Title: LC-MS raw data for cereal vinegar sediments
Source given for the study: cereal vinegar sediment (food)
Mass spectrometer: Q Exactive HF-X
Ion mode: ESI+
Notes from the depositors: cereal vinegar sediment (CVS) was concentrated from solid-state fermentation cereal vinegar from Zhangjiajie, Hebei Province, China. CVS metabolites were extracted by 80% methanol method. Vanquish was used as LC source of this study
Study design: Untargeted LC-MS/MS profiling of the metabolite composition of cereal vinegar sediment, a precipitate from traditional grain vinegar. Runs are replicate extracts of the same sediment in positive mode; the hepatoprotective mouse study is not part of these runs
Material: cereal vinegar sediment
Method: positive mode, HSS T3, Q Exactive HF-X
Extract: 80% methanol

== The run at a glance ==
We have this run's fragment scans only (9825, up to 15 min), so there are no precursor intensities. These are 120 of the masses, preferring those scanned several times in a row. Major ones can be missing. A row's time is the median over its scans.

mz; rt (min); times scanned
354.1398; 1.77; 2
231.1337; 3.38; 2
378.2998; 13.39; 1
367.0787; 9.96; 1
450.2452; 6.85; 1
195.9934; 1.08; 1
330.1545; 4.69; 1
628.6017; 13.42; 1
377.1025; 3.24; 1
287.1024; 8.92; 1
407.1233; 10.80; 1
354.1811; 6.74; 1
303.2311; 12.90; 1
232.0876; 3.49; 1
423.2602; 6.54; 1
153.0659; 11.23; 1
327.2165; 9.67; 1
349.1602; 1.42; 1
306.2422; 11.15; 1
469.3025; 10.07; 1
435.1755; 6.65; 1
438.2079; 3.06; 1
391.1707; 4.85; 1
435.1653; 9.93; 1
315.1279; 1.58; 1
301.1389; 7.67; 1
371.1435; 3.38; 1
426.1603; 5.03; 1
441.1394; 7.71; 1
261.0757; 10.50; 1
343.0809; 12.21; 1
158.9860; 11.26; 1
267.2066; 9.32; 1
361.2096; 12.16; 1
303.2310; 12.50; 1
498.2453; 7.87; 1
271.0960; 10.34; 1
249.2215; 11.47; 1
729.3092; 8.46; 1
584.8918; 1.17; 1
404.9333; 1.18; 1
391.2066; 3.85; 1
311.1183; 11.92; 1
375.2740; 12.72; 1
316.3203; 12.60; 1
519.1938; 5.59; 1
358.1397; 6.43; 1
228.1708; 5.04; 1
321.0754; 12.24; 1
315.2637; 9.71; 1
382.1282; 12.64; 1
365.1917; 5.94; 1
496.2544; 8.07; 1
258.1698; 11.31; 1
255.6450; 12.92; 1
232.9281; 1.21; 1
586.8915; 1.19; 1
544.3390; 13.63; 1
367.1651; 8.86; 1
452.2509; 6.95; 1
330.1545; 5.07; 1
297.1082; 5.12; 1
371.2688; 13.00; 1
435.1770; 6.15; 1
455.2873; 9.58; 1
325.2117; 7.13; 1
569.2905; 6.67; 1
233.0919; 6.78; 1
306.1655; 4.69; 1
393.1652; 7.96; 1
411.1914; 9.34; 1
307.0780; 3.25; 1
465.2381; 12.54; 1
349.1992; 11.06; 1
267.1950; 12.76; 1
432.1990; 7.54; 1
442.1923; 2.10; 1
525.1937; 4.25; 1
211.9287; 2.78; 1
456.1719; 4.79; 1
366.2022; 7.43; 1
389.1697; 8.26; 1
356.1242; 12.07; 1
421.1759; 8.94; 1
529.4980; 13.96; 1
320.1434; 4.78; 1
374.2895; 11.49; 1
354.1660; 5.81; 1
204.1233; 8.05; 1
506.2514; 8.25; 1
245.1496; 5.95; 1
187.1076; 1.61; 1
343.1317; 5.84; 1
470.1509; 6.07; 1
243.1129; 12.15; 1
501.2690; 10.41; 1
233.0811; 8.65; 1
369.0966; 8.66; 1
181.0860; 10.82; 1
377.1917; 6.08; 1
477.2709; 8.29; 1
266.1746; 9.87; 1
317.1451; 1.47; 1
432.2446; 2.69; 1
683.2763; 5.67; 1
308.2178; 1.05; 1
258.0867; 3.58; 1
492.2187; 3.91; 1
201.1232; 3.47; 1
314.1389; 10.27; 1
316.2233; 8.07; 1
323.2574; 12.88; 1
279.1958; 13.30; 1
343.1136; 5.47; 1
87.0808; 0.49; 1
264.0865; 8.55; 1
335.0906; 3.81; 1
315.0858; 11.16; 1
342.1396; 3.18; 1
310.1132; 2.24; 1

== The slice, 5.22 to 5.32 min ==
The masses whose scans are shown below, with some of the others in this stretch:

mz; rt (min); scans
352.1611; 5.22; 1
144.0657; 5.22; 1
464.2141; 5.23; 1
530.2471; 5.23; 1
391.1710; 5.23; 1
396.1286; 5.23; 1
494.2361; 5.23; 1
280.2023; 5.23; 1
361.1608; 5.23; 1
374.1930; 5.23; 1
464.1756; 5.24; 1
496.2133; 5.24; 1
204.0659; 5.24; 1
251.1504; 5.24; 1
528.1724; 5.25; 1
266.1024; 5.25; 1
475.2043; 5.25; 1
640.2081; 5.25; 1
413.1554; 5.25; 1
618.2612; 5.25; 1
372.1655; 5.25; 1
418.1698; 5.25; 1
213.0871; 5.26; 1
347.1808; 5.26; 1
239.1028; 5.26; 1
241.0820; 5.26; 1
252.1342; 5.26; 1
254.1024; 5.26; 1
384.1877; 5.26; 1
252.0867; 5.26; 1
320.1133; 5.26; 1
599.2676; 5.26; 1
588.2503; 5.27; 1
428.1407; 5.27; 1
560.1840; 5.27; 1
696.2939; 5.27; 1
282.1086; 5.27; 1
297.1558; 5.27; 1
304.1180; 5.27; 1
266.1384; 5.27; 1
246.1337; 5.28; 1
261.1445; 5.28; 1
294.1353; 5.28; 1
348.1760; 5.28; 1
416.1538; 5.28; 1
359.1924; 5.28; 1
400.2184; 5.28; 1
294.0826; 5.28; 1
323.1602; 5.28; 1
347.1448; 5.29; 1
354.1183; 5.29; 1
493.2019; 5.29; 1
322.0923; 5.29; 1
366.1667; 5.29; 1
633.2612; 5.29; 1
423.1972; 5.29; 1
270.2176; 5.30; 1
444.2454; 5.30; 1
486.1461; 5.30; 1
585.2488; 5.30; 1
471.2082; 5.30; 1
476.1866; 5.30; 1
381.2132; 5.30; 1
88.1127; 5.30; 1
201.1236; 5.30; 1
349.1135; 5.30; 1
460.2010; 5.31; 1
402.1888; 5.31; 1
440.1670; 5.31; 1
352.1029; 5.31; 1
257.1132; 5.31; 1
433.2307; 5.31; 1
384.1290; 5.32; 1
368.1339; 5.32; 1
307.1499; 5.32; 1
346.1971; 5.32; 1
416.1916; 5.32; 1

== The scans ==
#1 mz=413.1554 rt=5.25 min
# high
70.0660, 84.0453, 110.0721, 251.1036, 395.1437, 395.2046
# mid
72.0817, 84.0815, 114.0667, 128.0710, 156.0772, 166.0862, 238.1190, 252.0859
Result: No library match. Formula: undetermined. Precursor loses C6H10O5 to 251.1036. Small ions: 156.0772 C6H10N3O2+, 128.0710 C6H10NO2+, 114.0667 C4H8N3O+, 110.0721 C5H8N3+, 84.0815 C5H10N+, 84.0453 C4H6NO+, 72.0817 C4H10N+, 70.0660 C4H8N+. Possible markers: 110.0721 (histidine immonium), 84.0815 (lysine or pipecolate immonium), 84.0453 (glutamate or glutamine fragment).

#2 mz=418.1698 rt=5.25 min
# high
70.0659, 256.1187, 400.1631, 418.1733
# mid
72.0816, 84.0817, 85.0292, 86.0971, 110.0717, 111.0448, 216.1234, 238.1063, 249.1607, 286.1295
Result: Tentative composition C18H28NO10+. This spectrum alone may not be enough to confirm it.
Peaks:
- 85.0292 C4H5O2+
- 111.0448 C6H7O2+
- 216.1234 C10H18NO4+
- 256.1187 C12H18NO5+
- 286.1295 C13H20NO6+
- 400.1631 C18H26NO9+ (loss of H2O)
- 418.1733 C18H28NO10+ precursor

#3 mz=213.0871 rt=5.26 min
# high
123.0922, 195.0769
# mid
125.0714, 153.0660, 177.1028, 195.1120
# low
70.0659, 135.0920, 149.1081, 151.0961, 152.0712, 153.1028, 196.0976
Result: Ion formula C9H13N2O4+; adduct and structure open. May be an in-source fragment.
Peaks:
- 70.0659 C4H8N+
- 123.0922 C7H11N2+ (loss of C2H2O4)
- 125.0714 C6H9N2O+ (loss of C3H4O3)
- 135.0920 C8H11N2+ (loss of CH2O4)
- 153.0660 C7H9N2O2+ (loss of C2H4O2)
- 195.0769 C9H11N2O3+ (loss of H2O)

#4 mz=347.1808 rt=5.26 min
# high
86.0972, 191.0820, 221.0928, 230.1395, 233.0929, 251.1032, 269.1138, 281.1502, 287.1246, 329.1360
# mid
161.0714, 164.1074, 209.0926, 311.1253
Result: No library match. Formula: undetermined. Small ions: 86.0972 C5H12N+. Possible markers: 86.0972 (leucine or isoleucine immonium).

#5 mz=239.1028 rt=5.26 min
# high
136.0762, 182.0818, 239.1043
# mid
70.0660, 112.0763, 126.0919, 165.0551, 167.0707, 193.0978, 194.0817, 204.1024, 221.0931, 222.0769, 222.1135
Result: Ion formula C11H15N2O4+; adduct and structure open. Likely class: Carboxylic acids and derivatives.
Peaks:
- 70.0660 C4H8N+
- 112.0763 C6H10NO+
- 126.0919 C7H12NO+
- 136.0762 C8H10NO+
- 165.0551 C9H9O3+ (loss of C2H6N2O)
- 167.0707 C9H11O3+ (loss of C2H4N2O)
- 182.0818 C9H12NO3+ (loss of C2H3NO)
- 193.0978 C10H13N2O2+ (loss of CH2O2)
- 194.0817 C10H12NO3+ (loss of CH3NO)
- 221.0931 C11H13N2O3+ (loss of H2O)
- 222.0769 C11H12NO4+ (loss of NH3)
- 239.1043 C11H15N2O4+ precursor

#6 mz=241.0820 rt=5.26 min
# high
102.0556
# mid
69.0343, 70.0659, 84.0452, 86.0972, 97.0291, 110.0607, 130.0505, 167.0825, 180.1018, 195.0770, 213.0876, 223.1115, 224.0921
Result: Ion formula C10H13N2O5+; adduct and structure open. Likely class: Carboxylic acids and derivatives.
Peaks:
- 69.0343 C4H5O+
- 70.0659 C4H8N+
- 84.0452 C4H6NO+
- 97.0291 C5H5O2+
- 102.0556 C4H8NO2+
- 110.0607 C6H8NO+
- 130.0505 C5H8NO3+
- 167.0825 C8H11N2O2+ (loss of C2H2O3)
- 195.0770 C9H11N2O3+ (loss of CH2O2)
- 213.0876 C9H13N2O4+ (loss of CO)

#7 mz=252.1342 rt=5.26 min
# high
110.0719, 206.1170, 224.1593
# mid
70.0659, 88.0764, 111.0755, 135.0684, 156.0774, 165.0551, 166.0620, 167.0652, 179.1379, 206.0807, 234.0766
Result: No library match. Formula: undetermined. Small ions: 156.0774 C6H10N3O2+, 110.0719 C5H8N3+, 88.0764 C4H10NO+, 70.0659 C4H8N+. Possible markers: 110.0719 (histidine immonium), 70.0659 (proline immonium).

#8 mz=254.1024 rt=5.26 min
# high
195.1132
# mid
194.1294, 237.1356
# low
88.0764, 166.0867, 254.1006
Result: Ion formula C12H16NO5+; adduct and structure open. This scan alone may not settle the call.

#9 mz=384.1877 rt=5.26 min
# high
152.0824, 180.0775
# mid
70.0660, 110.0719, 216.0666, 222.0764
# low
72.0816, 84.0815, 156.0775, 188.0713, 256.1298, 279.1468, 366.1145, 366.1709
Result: Tentative composition C16H26N5O6+.
Peaks:
- 70.0660 C4H8N+
- 72.0816 C4H10N+
- 84.0815 C5H10N+
- 110.0719 C5H8N3+
- 152.0824 C7H10N3O+
- 156.0775 C6H10N3O2+
- 180.0775 C8H10N3O2+
- 188.0713 C11H10NO2+
- 222.0764 C11H12NO4+
- 256.1298 C11H18N3O4+
- 279.1468 C13H19N4O3+

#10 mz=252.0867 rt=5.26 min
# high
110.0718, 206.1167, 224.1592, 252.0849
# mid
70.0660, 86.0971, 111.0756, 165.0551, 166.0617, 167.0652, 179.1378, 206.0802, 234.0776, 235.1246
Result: Tentative composition C12H14NO5+. Another ion of the same compound would help confirm this.

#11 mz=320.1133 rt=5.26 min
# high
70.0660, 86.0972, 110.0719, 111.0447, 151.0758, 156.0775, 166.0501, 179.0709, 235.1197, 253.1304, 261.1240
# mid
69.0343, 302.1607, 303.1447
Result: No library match. Formula: undetermined. Small ions: 156.0775 C6H10N3O2+, 111.0447 C6H7O2+, 110.0719 C5H8N3+, 86.0972 C5H12N+, 70.0660 C4H8N+, 69.0343 C4H5O+. Possible markers: 110.0719 (histidine immonium), 86.0972 (leucine or isoleucine immonium), 70.0660 (proline immonium).

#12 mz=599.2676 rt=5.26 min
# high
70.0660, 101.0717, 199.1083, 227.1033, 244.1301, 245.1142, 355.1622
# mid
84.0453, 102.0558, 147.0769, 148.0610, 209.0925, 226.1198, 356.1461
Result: Ion C25H39N6O11+, likely [M+H]+ of C25H38N6O11; structure open.
Peaks:
- 70.0660 C4H8N+
- 84.0453 C4H6NO+
- 101.0717 C4H9N2O+
- 102.0558 C4H8NO2+
- 147.0769 C5H11N2O3+
- 148.0610 C5H10NO4+
- 199.1083 C9H15N2O3+
- 209.0925 C10H13N2O3+
- 226.1198 C10H16N3O3+
- 227.1033 C10H15N2O4+
- 244.1301 C10H18N3O4+
- 245.1142 C10H17N2O5+
- 356.1461 C15H22N3O7+

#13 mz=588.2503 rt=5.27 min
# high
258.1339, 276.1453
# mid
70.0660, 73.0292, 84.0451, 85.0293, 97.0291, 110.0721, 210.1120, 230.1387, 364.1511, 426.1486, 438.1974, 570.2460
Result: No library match. Formula: undetermined. Small ions: 97.0291 C5H5O2+, 85.0293 C4H5O2+, 84.0451 C4H6NO+, 73.0292 C3H5O2+, 70.0660 C4H8N+. Possible markers: 70.0660 (proline immonium).

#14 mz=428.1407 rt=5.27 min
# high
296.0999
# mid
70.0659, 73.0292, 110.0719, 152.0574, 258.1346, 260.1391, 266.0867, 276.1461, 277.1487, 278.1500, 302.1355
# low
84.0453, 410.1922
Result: Ion C16H22N5O9+, likely [M+H]+ of C16H21N5O9; structure open.
Peaks:
- 70.0659 C4H8N+
- 73.0292 C3H5O2+
- 84.0453 C4H6NO+
- 110.0719 C5H8N3+
- 152.0574 C5H6N5O+
- 258.1346 C12H20NO5+
- 296.0999 C11H14N5O5+
- 302.1355 C12H20N3O6+

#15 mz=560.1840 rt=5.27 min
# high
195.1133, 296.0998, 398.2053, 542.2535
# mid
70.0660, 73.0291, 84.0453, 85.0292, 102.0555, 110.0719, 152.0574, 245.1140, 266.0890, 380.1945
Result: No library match. Formula: undetermined. Small ions: 110.0719 C5H8N3+, 102.0555 C4H8NO2+, 85.0292 C4H5O2+, 84.0453 C4H6NO+, 73.0291 C3H5O2+, 70.0660 C4H8N+. Possible markers: 70.0660 (proline immonium).

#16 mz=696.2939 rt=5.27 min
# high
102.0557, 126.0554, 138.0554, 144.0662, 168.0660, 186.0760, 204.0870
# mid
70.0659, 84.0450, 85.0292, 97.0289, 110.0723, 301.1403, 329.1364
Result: Ion C27H46N5O16+, likely [M+H]+ of C27H45N5O16; structure open.
Peaks:
- 70.0659 C4H8N+
- 84.0450 C4H6NO+
- 85.0292 C4H5O2+
- 97.0289 C5H5O2+
- 102.0557 C4H8NO2+
- 110.0723 C5H8N3+
- 126.0554 C6H8NO2+
- 138.0554 C7H8NO2+
- 144.0662 C6H10NO3+
- 168.0660 C8H10NO3+
- 186.0760 C8H12NO4+
- 204.0870 C8H14NO5+
- 301.1403 C13H21N2O6+
- 329.1364 C14H21N2O7+

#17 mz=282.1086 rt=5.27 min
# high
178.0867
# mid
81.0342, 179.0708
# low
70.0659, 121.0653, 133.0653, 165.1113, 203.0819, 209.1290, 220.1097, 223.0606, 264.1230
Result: Tentative composition C12H16N3O5+.
Peaks:
- 81.0342 C5H5O+
- 121.0653 C8H9O+
- 178.0867 C10H12NO2+
- 179.0708 C10H11O3+
- 203.0819 C11H11N2O2+ (loss of CH5NO3)

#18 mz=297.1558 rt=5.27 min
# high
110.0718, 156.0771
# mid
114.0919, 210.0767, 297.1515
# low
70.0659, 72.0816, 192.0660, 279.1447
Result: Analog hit: a known compound | CCCCC(=O)NC(Cc1c[nH]cn1)C(=O)O | [M+H]+ | delta +57.0215 | +C2H3NO. That gives C13H20N4O4 ([M+H]+). The link is tentative.
Peaks:
- 72.0816 C4H10N+
- 110.0718 C5H8N3+
- 114.0919 C6H12NO+
- 156.0771 C6H10N3O2+

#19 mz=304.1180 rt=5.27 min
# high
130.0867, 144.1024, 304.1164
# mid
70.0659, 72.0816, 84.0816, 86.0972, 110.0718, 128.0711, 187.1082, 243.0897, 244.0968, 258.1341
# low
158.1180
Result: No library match. Formula: undetermined. Precursor loses C2H4O2 to 244.0968. Small ions: 158.1180 C8H16NO2+, 144.1024 C7H14NO2+, 130.0867 C6H12NO2+, 128.0711 C6H10NO2+, 110.0718 C5H8N3+, 86.0972 C5H12N+, 84.0816 C5H10N+, 72.0816 C4H10N+, 70.0659 C4H8N+. Possible markers: 86.0972 (leucine or isoleucine immonium).

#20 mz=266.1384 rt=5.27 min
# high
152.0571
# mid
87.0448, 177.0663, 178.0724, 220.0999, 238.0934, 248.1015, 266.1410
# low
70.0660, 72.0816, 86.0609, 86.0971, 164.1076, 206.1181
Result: Tentative composition C14H20NO4+. Another ion of the same compound would help confirm this. Some main peaks are unassigned, so the spectrum may be mixed.

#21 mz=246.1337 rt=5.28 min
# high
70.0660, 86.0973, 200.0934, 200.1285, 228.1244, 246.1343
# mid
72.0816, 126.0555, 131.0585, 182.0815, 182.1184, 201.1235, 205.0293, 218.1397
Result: Ion formula C11H20NO5+; adduct and structure open.
Peaks:
- 70.0660 C4H8N+
- 72.0816 C4H10N+
- 86.0973 C5H12N+
- 126.0555 C6H8NO2+
- 182.0815 C9H12NO3+
- 182.1184 C10H16NO2+ (loss of CH2O2 + H2O)
- 200.0934 C9H14NO4+ (loss of C2H6O)
- 200.1285 C10H18NO3+ (loss of CH2O2)
- 218.1397 C10H20NO4+ (loss of CO)
- 228.1244 C11H18NO4+ (loss of H2O)
- 246.1343 C11H20NO5+ precursor

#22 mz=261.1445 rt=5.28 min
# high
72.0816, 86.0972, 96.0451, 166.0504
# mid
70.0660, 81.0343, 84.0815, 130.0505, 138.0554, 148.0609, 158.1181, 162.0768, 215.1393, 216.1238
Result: [M+H]+ of C11H20N2O5; a weak lead is Leu-Glu, CC(C)CC(N)C(=O)NC(CCC(=O)O)C(=O)O or something close to it. Likely class: Carboxylic acids and derivatives.
Peaks:
- 70.0660 C4H8N+
- 72.0816 C4H10N+
- 81.0343 C5H5O+
- 84.0815 C5H10N+
- 86.0972 C5H12N+
- 96.0451 C5H6NO+
- 130.0505 C5H8NO3+
- 138.0554 C7H8NO2+
- 148.0609 C5H10NO4+
- 158.1181 C8H16NO2+
- 162.0768 C6H12NO4+ (loss of C5H9NO)
- 166.0504 C8H8NO3+
- 215.1393 C10H19N2O3+ (loss of CH2O2)
- 216.1238 C10H18NO4+ (loss of CH3NO)

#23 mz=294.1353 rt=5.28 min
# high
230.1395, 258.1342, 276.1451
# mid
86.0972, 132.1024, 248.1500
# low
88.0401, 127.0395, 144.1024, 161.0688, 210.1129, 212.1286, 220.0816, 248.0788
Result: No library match. Formula: undetermined. Small ions: 144.1024 C7H14NO2+, 132.1024 C6H14NO2+, 88.0401 C3H6NO2+, 86.0972 C5H12N+.

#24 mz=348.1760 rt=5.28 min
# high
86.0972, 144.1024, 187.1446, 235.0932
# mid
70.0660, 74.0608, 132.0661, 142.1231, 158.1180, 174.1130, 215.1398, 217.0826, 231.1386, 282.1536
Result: Ion C14H26N3O7+, likely [M+H]+ of C14H25N3O7; structure open. Likely class: Polypeptides.
Peaks:
- 70.0660 C4H8N+
- 74.0608 C3H8NO+
- 86.0972 C5H12N+
- 132.0661 C5H10NO3+
- 142.1231 C8H16NO+
- 144.1024 C7H14NO2+
- 158.1180 C8H16NO2+
- 174.1130 C8H16NO3+
- 187.1446 C9H19N2O2+
- 215.1398 C10H19N2O3+
- 217.0826 C8H13N2O5+
- 231.1386 C13H17N3O+•
- 235.0932 C8H15N2O6+

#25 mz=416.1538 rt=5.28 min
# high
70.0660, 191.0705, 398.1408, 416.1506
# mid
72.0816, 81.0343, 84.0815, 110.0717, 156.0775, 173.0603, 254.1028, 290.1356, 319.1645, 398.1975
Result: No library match. Formula: undetermined. Precursor loses C6H10O5 to 254.1028. Small ions: 156.0775 C6H10N3O2+, 110.0717 C5H8N3+, 84.0815 C5H10N+, 81.0343 C5H5O+, 72.0816 C4H10N+, 70.0660 C4H8N+. Possible markers: 110.0717 (histidine immonium), 84.0815 (lysine or pipecolate immonium), 70.0660 (proline immonium).

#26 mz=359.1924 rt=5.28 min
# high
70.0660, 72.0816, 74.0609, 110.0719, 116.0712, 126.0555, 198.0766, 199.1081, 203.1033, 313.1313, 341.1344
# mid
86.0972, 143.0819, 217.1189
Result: Ion formula C15H27N4O6+; adduct and structure open. Another ion of the same compound would help confirm this.
Peaks:
- 70.0660 C4H8N+
- 72.0816 C4H10N+
- 74.0609 C3H8NO+
- 86.0972 C5H12N+
- 110.0719 C5H8N3+
- 116.0712 C5H10NO2+
- 126.0555 C6H8NO2+
- 143.0819 C6H11N2O2+
- 198.0766 C9H12NO4+
- 199.1081 C9H15N2O3+
- 203.1033 C8H15N2O4+
- 217.1189 C9H17N2O4+

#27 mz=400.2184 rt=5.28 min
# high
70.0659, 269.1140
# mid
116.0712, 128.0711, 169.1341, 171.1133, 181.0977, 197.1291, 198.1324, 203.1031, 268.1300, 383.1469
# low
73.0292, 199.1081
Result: Ion formula C17H30N5O6+; adduct and structure open. This scan alone may not settle the call.
Peaks:
- 70.0659 C4H8N+
- 73.0292 C3H5O2+
- 116.0712 C5H10NO2+
- 128.0711 C6H10NO2+
- 169.1341 C9H17N2O+
- 171.1133 C8H15N2O2+
- 181.0977 C9H13N2O2+
- 197.1291 C10H17N2O2+
- 199.1081 C9H15N2O3+
- 203.1031 C8H15N2O4+
- 268.1300 C12H18N3O4+
- 269.1140 C12H17N2O5+

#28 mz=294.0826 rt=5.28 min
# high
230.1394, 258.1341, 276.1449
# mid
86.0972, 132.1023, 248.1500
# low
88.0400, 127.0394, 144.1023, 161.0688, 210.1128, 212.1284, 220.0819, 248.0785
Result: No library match. Formula: undetermined. Small ions: 132.1023 C6H14NO2+, 88.0400 C3H6NO2+, 86.0972 C5H12N+.

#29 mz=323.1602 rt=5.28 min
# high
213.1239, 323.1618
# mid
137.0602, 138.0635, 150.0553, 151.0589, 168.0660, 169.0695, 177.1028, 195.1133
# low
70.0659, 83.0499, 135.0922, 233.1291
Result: Tentative composition C16H23N2O5+.
Peaks:
- 70.0659 C4H8N+
- 83.0499 C5H7O+
- 135.0922 C8H11N2+
- 137.0602 C8H9O2+
- 150.0553 C8H8NO2+
- 168.0660 C8H10NO3+
- 177.1028 C10H13N2O+
- 195.1133 C10H15N2O2+
- 213.1239 C10H17N2O3+
- 233.1291 C13H17N2O2+ (loss of C3H6O3)
- 323.1618 C16H23N2O5+ precursor

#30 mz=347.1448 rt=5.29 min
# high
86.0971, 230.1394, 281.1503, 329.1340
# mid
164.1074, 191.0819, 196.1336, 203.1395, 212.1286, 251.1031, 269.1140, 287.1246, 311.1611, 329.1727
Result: Formula only (level 4): C14H22N2O8, [M+H]+.
Peaks:
- 86.0971 C5H12N+
- 164.1074 C10H14NO+
- 196.1336 C11H18NO2+
- 203.1395 C9H19N2O3+
- 212.1286 C11H18NO3+
- 230.1394 C11H20NO4+
- 251.1031 C12H15N2O4+
- 269.1140 C12H17N2O5+ (loss of C2H6O3)
- 287.1246 C12H19N2O6+ (loss of C2H4O2)

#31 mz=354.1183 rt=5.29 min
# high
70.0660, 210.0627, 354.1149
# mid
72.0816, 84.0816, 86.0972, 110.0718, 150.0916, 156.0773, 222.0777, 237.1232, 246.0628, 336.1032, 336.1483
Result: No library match. Formula: undetermined. Precursor loses C5H8O4 to 222.0777. Small ions: 156.0773 C6H10N3O2+, 110.0718 C5H8N3+, 86.0972 C5H12N+, 84.0816 C5H10N+, 72.0816 C4H10N+, 70.0660 C4H8N+. Possible markers: 110.0718 (histidine immonium), 86.0972 (leucine or isoleucine immonium), 84.0816 (lysine or pipecolate immonium).

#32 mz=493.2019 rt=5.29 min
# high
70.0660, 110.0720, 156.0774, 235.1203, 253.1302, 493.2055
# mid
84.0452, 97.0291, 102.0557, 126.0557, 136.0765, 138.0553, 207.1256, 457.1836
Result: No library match. Formula candidates: C19H30N6NaO8+, score 0.12; C25H29N6O3S+, score 0.09. Precursor loses 2 H2O to 457.1836. Small ions: 156.0774 C6H10N3O2+, 138.0553 C7H8NO2+, 136.0765 C8H10NO+, 126.0557 C6H8NO2+, 110.0720 C5H8N3+, 102.0557 C4H8NO2+, 97.0291 C5H5O2+, 84.0452 C4H6NO+, 70.0660 C4H8N+. Possible markers: 110.0720 (histidine immonium), 70.0660 (proline immonium).

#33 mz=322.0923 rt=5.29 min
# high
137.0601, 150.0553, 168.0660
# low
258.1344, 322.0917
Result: Tentative composition C15H16NO7+.
Peaks:
- 137.0601 C8H9O2+
- 150.0553 C8H8NO2+
- 168.0660 C8H10NO3+
- 322.0917 C15H16NO7+ precursor

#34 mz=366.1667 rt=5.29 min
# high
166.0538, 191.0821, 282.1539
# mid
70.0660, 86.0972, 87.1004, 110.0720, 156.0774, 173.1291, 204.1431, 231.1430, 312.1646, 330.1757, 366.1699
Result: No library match. Formula: undetermined. Small ions: 173.1291 C8H17N2O2+, 156.0774 C6H10N3O2+, 110.0720 C5H8N3+, 86.0972 C5H12N+, 70.0660 C4H8N+. Possible markers: 86.0972 (leucine or isoleucine immonium).

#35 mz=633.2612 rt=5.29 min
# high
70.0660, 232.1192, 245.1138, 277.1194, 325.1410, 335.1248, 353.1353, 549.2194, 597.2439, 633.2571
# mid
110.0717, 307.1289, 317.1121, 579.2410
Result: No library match. Formula: undetermined. Precursor loses 2 H2O to 597.2439. Small ions: 110.0717 C5H8N3+, 70.0660 C4H8N+. Possible markers: 110.0717 (histidine immonium), 70.0660 (proline immonium).

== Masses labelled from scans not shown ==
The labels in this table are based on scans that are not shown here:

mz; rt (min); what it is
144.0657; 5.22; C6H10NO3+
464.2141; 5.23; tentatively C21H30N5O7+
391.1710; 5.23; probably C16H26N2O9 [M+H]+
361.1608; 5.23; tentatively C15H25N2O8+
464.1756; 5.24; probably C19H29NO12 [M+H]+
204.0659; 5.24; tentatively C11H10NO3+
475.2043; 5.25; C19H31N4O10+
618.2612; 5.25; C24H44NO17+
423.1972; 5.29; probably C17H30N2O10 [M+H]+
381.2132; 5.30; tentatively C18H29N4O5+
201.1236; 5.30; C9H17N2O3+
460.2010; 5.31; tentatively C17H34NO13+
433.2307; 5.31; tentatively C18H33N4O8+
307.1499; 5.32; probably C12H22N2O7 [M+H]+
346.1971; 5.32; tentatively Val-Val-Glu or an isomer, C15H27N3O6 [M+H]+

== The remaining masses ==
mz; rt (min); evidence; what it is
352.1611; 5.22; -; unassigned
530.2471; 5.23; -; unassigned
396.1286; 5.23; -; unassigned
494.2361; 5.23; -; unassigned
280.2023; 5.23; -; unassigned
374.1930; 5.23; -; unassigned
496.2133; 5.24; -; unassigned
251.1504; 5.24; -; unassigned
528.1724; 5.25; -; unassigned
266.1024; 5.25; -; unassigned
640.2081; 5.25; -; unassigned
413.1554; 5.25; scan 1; unassigned
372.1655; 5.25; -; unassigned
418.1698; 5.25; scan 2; tentatively C18H28NO10+
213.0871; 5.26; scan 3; C9H13N2O4+
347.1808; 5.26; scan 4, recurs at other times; unassigned (perhaps background, or a peak's tail)
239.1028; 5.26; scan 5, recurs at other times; C11H15N2O4+ (perhaps background, or a peak's tail)
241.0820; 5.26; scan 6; C10H13N2O5+
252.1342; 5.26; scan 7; unassigned
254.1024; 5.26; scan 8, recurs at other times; probably C12H16NO5+ (perhaps background, or a peak's tail)
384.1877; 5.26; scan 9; tentatively C16H26N5O6+
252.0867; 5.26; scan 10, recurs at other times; tentatively C12H14NO5+ (perhaps background, or a peak's tail)
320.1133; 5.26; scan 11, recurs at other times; unassigned (perhaps background, or a peak's tail)
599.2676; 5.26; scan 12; probably C25H38N6O11 [M+H]+
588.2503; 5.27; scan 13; unassigned
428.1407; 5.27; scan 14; probably C16H21N5O9 [M+H]+
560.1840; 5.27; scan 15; unassigned
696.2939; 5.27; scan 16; probably C27H45N5O16 [M+H]+
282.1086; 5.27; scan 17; tentatively C12H16N3O5+
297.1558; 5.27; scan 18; probably C13H20N4O4 [M+H]+
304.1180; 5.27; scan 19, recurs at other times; unassigned (perhaps background, or a peak's tail)
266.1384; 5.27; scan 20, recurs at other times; tentatively C14H20NO4+ (the spectrum may be mixed) (perhaps background, or a peak's tail)
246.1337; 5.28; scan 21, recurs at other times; C11H20NO5+ (perhaps background, or a peak's tail)
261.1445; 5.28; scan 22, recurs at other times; tentatively Leu-Glu or an isomer, C11H20N2O5 [M+H]+ (perhaps background, or a peak's tail)
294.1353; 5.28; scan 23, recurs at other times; unassigned (perhaps background, or a peak's tail)
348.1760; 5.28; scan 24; probably C14H25N3O7 [M+H]+
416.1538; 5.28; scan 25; unassigned
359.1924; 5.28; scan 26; probably C15H27N4O6+
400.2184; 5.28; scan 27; probably C17H30N5O6+
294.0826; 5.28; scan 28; unassigned
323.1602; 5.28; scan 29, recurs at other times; tentatively C16H23N2O5+ (perhaps background, or a peak's tail)
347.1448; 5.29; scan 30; probably C14H22N2O8 [M+H]+
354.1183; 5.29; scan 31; unassigned
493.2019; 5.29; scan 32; unassigned
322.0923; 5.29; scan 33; tentatively C15H16NO7+
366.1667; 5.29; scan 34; unassigned
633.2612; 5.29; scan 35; unassigned
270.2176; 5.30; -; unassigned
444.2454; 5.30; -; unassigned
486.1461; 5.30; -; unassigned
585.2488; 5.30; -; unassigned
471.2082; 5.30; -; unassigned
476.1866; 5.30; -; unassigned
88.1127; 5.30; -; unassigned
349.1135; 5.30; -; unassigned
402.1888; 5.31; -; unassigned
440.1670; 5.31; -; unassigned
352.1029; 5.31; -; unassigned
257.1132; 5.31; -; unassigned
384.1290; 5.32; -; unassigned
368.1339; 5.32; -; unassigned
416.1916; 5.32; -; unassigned